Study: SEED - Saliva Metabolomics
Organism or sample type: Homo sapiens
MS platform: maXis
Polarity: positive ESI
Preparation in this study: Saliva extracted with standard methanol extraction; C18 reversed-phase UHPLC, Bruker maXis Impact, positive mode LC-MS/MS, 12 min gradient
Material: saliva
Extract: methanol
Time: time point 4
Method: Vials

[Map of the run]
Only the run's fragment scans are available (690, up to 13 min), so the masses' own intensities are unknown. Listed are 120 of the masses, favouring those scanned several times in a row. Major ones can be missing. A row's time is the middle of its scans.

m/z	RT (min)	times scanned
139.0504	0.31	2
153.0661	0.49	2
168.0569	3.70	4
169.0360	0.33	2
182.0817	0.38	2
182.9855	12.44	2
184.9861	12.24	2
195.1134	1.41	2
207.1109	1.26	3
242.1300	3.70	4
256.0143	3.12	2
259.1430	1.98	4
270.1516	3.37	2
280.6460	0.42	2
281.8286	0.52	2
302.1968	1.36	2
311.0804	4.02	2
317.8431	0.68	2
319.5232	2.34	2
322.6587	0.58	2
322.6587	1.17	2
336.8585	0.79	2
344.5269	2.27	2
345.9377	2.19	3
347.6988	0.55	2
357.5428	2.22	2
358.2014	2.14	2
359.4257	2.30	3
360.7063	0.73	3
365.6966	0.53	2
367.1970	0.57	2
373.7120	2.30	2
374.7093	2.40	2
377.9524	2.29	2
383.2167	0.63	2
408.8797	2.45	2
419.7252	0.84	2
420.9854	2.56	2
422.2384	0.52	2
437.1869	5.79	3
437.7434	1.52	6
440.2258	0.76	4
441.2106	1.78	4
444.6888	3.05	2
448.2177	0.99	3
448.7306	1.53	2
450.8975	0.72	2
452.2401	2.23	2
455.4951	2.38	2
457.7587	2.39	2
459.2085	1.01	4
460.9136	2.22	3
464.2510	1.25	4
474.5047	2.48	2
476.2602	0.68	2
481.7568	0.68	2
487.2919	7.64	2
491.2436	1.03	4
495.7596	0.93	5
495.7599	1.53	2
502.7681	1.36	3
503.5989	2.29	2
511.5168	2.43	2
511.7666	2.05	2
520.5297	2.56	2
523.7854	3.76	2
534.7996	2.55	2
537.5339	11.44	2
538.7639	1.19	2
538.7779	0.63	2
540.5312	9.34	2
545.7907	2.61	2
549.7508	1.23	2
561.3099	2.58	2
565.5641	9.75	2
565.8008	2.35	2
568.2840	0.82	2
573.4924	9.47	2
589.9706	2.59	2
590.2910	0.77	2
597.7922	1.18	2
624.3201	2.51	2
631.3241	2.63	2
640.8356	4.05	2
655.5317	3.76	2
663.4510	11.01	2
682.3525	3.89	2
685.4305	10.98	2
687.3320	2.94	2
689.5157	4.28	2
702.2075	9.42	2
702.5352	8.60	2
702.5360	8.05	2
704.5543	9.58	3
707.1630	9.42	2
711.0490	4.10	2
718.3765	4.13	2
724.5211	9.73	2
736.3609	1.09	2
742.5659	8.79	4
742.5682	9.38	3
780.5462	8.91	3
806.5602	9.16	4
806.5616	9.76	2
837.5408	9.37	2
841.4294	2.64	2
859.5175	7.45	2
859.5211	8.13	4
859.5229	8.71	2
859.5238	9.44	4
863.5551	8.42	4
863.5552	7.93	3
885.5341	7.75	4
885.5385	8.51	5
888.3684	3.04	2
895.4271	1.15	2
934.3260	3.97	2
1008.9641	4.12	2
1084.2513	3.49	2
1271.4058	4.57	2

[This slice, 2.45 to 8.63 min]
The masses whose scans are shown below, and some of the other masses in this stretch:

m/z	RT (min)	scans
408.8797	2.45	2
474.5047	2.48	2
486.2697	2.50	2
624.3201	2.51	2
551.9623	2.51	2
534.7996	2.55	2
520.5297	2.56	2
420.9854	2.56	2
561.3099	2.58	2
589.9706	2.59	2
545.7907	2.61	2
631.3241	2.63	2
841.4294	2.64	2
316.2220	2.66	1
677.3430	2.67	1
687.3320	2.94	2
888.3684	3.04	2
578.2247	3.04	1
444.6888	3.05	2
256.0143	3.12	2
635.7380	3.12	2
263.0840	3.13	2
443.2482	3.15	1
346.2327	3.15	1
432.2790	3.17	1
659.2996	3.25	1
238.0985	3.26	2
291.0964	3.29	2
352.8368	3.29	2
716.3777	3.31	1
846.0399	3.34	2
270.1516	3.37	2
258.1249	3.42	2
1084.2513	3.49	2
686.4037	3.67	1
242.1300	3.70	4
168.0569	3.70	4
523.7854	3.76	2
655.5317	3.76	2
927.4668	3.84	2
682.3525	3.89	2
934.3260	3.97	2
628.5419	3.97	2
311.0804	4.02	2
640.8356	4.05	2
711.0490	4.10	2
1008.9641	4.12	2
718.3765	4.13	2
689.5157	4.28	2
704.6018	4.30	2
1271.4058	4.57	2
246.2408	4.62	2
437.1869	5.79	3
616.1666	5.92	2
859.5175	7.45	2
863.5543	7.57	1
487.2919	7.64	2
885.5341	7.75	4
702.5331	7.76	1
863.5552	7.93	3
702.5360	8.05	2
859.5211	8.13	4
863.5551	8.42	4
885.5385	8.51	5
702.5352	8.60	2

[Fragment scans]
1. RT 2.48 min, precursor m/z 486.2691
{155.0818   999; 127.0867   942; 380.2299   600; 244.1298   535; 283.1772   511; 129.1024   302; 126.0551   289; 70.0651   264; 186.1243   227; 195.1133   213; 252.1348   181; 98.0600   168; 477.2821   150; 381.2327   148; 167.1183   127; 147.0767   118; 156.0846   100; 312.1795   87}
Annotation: Tentative composition C25H36N5O5+. This ion alone may not settle the call.

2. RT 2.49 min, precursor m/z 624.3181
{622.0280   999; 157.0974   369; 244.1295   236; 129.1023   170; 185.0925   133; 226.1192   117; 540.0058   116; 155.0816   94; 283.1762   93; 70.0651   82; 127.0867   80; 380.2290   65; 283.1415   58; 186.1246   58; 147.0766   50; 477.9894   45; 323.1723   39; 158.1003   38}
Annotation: Tentative composition C28H50NO14+. This spectrum alone may not be enough to confirm it. Some main peaks are unassigned, so the spectrum may be mixed.

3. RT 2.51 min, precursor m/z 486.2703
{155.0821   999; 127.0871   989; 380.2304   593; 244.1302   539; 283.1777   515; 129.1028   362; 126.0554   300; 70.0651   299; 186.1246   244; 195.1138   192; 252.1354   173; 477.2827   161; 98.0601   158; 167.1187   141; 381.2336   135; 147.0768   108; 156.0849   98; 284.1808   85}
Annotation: Tentative composition C25H36N5O5+. This ion alone may not settle the call.

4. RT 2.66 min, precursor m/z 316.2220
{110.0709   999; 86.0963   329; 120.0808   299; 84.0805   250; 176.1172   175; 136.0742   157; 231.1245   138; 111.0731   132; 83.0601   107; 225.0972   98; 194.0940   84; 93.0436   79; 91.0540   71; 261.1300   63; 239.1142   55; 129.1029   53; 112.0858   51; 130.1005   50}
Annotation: Ion C15H30N3O4+, likely [M+H]+ of C15H29N3O4; structure open. This scan alone may not settle the call.

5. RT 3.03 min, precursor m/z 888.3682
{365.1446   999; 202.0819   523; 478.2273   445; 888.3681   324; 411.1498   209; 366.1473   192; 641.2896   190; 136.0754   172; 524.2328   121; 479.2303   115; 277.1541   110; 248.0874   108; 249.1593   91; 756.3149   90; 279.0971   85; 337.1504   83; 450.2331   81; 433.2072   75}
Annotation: Ion C39H54N9O15+, likely [M+H]+ of C39H53N9O15; structure open. This scan alone may not settle the call.
Possible structures for C39H53N9O15 [M+H]+ (probability): CC(C)CC(NC(=O)C(Cc1ccc(O)cc1)NC(=O)C(CC(N)=O)NC(=O)C(N)CO)C(=O)NC(Cc1ccc(O)cc1)C(=O)NC(CC(=O)O)C(=O)NC(CC(N)=O)C(=O)O (in silico), p=0.10; other, p=0.90

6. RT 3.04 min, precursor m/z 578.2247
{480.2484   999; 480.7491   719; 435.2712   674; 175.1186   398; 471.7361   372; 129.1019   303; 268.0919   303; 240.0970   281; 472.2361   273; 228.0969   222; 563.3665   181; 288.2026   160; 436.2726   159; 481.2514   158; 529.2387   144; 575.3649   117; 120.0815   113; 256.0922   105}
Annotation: Ion formula C27H33N5NaO8+; adduct and structure open. This ion alone may not settle the call. Some main peaks are unassigned, so the spectrum may be mixed.

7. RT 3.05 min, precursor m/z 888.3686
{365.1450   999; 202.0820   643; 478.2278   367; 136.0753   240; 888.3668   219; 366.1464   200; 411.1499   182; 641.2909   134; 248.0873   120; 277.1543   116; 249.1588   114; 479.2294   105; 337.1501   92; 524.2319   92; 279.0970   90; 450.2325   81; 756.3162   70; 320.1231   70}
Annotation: Ion C39H54N9O15+, likely [M+H]+ of C39H53N9O15; structure open. This scan alone may not settle the call.
Possible structures for C39H53N9O15 [M+H]+ (probability): CC(C)CC(NC(=O)C(Cc1ccc(O)cc1)NC(=O)C(CC(N)=O)NC(=O)C(N)CO)C(=O)NC(Cc1ccc(O)cc1)C(=O)NC(CC(=O)O)C(=O)NC(CC(N)=O)C(=O)O (in silico), p=0.10; other, p=0.90

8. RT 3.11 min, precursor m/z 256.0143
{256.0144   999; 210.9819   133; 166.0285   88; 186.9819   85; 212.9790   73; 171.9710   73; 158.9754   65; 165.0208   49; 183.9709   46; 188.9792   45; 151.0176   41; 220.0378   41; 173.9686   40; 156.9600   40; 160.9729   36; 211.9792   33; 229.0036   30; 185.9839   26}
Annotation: Losses from the precursor: HCN to 229.0036, HCl to 220.0378. lamotrigine, Nc1nnc(-c2cccc(Cl)c2Cl)c(N)n1; C9H7Cl2N5, [M+H]+. No standard was run.
Possible structures for C9H7Cl2N5 [M+H]+ (probability): lamotrigine, Nc1nnc(-c2cccc(Cl)c2Cl)c(N)n1, p=0.98; other, p=0.02

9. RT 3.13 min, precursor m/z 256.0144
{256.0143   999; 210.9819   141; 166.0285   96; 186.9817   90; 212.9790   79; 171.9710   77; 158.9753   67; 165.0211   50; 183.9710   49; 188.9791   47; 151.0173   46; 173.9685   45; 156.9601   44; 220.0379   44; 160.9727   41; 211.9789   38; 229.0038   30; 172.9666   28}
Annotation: Losses from the precursor: HCN to 229.0038, HCl to 220.0379. lamotrigine, Nc1nnc(-c2cccc(Cl)c2Cl)c(N)n1; C9H7Cl2N5, [M+H]+. No standard was run. Likely class: Benzene and substituted derivatives.
Possible structures for C9H7Cl2N5 [M+H]+ (probability): lamotrigine, Nc1nnc(-c2cccc(Cl)c2Cl)c(N)n1, p=0.98; other, p=0.02

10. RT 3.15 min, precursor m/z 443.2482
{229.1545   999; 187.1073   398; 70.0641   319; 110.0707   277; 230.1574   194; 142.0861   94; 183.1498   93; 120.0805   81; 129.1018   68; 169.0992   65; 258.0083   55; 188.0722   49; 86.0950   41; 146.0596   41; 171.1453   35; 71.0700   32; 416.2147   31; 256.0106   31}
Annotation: Ion C20H35N4O7+, likely [M+H]+ of C20H34N4O7; structure open. This scan alone may not settle the call.

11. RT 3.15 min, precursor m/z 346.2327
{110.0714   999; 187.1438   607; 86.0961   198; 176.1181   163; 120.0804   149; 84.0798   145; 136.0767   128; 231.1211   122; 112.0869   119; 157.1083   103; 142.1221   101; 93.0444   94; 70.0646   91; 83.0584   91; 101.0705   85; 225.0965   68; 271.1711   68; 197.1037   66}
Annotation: Ion C16H32N3O5+, likely [M+H]+ of C16H31N3O5; structure open. This scan alone may not settle the call.
Possible structures for C16H31N3O5 [M+H]+ (probability): Thr-Ile-Leu, CCC(C)C(NC(=O)C(N)C(C)O)C(=O)NC(CC(C)C)C(=O)O, p=0.09; Thr-Ile-Ile, CCC(C)C(NC(=O)C(NC(=O)C(N)C(C)O)C(C)CC)C(=O)O, p=0.07; Thr-Leu-Ile, CCC(C)C(NC(=O)C(CC(C)C)NC(=O)C(N)C(C)O)C(=O)O, p=0.05; Thr-Leu-Leu, CC(C)CC(NC(=O)C(CC(C)C)NC(=O)C(N)C(C)O)C(=O)O, p=0.04; other, p=0.75

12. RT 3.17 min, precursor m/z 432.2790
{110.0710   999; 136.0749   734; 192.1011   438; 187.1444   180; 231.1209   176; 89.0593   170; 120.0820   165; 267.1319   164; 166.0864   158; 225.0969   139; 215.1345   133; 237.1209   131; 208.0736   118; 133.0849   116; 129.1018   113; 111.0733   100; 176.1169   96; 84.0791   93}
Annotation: Tentative composition C18H42NO10+. This scan alone may not settle the call.

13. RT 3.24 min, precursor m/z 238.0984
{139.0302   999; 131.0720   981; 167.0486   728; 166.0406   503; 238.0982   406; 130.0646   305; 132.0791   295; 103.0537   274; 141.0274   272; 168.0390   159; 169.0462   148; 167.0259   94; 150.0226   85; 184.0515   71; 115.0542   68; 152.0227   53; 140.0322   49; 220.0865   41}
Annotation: Ion formula C13H17ClNO+; adduct and structure open.

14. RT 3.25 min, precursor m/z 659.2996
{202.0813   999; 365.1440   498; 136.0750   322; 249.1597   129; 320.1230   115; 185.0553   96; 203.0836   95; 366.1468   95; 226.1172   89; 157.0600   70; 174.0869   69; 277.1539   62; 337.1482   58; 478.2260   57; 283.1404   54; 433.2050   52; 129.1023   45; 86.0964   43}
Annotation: Ion C31H43N6O10+, likely [M+H]+ of C31H42N6O10; structure open. This scan alone may not settle the call.

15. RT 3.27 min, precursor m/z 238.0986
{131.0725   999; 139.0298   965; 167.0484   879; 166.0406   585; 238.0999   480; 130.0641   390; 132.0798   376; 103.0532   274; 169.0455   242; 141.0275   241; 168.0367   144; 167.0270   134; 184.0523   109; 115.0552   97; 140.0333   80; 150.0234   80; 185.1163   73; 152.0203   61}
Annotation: Ion formula C13H17ClNO+; adduct and structure open.

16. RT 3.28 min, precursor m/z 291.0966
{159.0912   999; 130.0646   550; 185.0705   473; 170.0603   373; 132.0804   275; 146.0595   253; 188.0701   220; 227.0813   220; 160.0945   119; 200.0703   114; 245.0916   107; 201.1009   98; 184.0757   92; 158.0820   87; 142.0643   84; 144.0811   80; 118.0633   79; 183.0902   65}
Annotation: Losses from the precursor: CH2O2 to 245.0916, CH2O2 + H2O to 227.0813. Tentatively Malonyltryptophan, O=C(O)CC(=O)NC(Cc1c[nH]c2ccccc12)C(=O)O (C14H14N2O5, [M+H]+).
Possible structures for C14H14N2O5 [M+H]+ (probability): Malonyltryptophan, O=C(O)CC(=O)NC(Cc1c[nH]c2ccccc12)C(=O)O, p=0.66; other, p=0.34

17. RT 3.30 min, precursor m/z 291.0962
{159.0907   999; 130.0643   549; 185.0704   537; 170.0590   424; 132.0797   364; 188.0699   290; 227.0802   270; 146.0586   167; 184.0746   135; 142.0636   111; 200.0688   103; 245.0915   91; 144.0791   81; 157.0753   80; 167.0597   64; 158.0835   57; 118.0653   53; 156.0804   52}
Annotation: Losses from the precursor: CH2O2 + H2O to 227.0802. Tentatively Malonyltryptophan, O=C(O)CC(=O)NC(Cc1c[nH]c2ccccc12)C(=O)O (C14H14N2O5, [M+H]+).
Possible structures for C14H14N2O5 [M+H]+ (probability): Malonyltryptophan, O=C(O)CC(=O)NC(Cc1c[nH]c2ccccc12)C(=O)O, p=0.67; other, p=0.33

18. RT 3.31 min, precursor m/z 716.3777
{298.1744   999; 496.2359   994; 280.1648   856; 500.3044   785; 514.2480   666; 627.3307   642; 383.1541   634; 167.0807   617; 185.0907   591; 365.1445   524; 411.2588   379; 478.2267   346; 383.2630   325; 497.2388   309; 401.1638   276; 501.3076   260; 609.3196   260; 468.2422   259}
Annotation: Ion C31H54N7O12+, likely [M+H]+ of C31H53N7O12; structure open.

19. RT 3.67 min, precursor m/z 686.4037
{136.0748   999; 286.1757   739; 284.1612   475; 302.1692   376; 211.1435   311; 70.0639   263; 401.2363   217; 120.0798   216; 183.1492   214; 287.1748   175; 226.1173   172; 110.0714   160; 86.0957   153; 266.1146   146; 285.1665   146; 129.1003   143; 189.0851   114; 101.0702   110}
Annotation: Ion C31H56N7O10+, likely [M+H]+ of C31H55N7O10; structure open. Likely class: Carboxylic acids and derivatives. This scan alone may not settle the call.

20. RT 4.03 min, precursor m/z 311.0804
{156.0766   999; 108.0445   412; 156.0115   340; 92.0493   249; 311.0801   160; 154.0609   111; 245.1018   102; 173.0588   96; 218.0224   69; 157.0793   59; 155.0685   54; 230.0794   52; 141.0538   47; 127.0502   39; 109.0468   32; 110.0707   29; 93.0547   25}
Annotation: Likely Sulfadimethoxine, COc1cc(NS(=O)(=O)c2ccc(N)cc2)nc(OC)n1 (C12H14N4O4S, [M+H]+). Likely class: Benzene and substituted derivatives.
Possible structures for C12H14N4O4S [M+H]+ (probability): Sulfadimethoxine, COc1cc(NS(=O)(=O)c2ccc(N)cc2)nc(OC)n1, p=0.79; sulphamoprine, COc1cc(OC)nc(NS(=O)(=O)c2ccc(N)cc2)n1, p=0.09; Sulfadoxine, COc1ncnc(NS(=O)(=O)c2ccc(N)cc2)c1OC, p=0.05; other, p=0.07

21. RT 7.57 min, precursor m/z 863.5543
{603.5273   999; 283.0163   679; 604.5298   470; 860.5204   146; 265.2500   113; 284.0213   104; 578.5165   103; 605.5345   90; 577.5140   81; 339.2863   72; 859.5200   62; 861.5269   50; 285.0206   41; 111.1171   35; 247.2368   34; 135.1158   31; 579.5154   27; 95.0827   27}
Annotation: Tentatively the lipid PI 36:3 (C45H81O13P, [M+H]+). What was isolated is the M+2 isotope of that ion.

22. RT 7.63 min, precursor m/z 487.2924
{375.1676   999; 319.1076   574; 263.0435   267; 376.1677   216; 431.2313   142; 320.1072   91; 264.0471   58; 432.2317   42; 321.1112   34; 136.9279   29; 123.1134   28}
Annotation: Losses from the precursor: C4H8 to 431.2313. Tentatively CC(C)(C)c1cc2c(c(C(C)(C)C)c1)OP(=O)(O)Oc1c(cc(C(C)(C)C)cc1C(C)(C)C)C2 (C29H43O4P, [M+H]+). This scan alone may not settle the call.
Possible structures for C29H43O4P [M+H]+ (probability): CC(C)(C)c1cc2c(c(C(C)(C)C)c1)OP(=O)(O)Oc1c(cc(C(C)(C)C)cc1C(C)(C)C)C2, p=0.53; other, p=0.47

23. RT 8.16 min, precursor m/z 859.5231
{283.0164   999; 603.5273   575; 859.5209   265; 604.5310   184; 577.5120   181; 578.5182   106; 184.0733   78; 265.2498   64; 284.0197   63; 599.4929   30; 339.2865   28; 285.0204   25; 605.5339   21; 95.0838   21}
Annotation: Tentative composition C43H81NaO13P+.

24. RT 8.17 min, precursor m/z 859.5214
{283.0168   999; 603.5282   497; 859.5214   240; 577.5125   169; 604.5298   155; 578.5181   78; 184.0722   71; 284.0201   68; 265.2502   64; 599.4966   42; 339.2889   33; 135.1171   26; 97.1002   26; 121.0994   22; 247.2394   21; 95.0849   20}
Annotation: Tentative composition C43H81NaO13P+.

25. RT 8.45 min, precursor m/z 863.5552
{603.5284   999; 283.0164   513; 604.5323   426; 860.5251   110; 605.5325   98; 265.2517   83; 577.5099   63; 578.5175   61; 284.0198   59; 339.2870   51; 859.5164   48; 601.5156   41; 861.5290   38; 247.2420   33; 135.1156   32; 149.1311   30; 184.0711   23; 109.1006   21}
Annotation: Probably PI 36:2, C45H83O13P, as [M+H]+. This ion alone may not settle the call.

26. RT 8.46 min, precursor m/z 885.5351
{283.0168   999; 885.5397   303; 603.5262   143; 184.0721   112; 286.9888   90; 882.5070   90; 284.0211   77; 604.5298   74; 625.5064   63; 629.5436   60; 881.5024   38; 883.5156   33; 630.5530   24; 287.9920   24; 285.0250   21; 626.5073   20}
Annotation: Ion C45H83NaO13P+, likely [M+Na]+ of C45H83O13P; structure open. This scan alone may not settle the call.

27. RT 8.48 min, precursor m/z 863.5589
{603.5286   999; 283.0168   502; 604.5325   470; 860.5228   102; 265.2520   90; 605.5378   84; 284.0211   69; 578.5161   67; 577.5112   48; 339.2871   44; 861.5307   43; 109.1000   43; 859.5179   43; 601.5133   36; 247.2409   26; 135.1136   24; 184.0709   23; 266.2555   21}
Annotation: Probably PI 36:2, C45H83O13P, as [M+H]+. This ion alone may not settle the call.

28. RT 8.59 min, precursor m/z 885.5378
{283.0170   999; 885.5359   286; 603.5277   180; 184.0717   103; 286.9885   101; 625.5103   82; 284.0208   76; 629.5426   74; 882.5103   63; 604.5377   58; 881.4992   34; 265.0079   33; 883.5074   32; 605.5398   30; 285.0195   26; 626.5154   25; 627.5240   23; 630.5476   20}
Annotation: Ion C45H83NaO13P+, likely [M+Na]+ of C45H83O13P; structure open. Likely class: Glycerophospholipids.

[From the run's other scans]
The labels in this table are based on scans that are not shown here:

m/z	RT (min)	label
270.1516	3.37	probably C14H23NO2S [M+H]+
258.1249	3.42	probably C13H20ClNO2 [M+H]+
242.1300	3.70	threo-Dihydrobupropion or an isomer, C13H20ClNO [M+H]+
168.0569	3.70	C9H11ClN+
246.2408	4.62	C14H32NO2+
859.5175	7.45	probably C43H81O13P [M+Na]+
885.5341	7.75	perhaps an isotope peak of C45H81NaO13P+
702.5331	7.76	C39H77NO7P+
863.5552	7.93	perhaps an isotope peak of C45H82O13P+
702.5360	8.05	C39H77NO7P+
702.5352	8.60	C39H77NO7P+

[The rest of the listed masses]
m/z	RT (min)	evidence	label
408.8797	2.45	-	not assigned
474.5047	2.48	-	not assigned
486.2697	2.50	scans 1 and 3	tentatively C25H36N5O5+
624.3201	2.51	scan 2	tentatively C28H50NO14+ (the spectrum may be mixed)
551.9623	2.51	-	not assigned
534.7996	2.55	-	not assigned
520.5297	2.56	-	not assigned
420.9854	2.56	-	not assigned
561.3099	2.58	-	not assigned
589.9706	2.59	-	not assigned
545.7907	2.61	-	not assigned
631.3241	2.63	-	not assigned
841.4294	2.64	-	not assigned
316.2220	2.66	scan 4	probably C15H29N3O4 [M+H]+
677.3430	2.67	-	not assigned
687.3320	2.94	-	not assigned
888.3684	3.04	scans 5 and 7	probably C39H53N9O15 [M+H]+
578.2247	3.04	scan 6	probably C27H33N5NaO8+ (the spectrum may be mixed)
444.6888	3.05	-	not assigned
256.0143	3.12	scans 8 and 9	lamotrigine, C9H7Cl2N5 [M+H]+
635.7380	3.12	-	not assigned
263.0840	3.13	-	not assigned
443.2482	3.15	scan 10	probably C20H34N4O7 [M+H]+
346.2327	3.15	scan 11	probably C16H31N3O5 [M+H]+
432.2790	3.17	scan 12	tentatively C18H42NO10+
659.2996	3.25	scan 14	probably C31H42N6O10 [M+H]+
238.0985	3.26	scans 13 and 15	C13H17ClNO+
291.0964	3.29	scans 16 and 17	tentatively Malonyltryptophan, C14H14N2O5 [M+H]+
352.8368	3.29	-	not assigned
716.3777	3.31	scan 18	probably C31H53N7O12 [M+H]+
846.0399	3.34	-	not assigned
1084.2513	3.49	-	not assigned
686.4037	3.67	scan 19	probably C31H55N7O10 [M+H]+
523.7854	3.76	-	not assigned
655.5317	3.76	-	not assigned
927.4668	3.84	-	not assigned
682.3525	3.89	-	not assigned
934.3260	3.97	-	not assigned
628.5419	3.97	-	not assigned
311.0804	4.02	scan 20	likely Sulfadimethoxine, C12H14N4O4S [M+H]+, often an added standard
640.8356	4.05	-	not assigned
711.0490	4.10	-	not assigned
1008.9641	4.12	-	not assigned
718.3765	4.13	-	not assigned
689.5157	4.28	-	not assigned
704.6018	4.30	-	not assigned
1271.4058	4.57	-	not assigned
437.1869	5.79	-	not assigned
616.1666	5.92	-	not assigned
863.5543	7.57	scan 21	perhaps an isotope peak of C45H82O13P+
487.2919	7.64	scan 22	tentatively CC(C)(C)c1cc2c(c(C(C)(C)C)c1)OP(=O)(O)Oc1c(cc(C(C)(C)C)cc1C(C)(C)C)C2, C29H43O4P [M+H]+, usually a lab contaminant
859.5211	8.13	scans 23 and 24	tentatively C43H81NaO13P+
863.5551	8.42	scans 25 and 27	likely PI 36:2, C45H83O13P [M+H]+
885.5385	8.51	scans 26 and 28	probably C45H83O13P [M+Na]+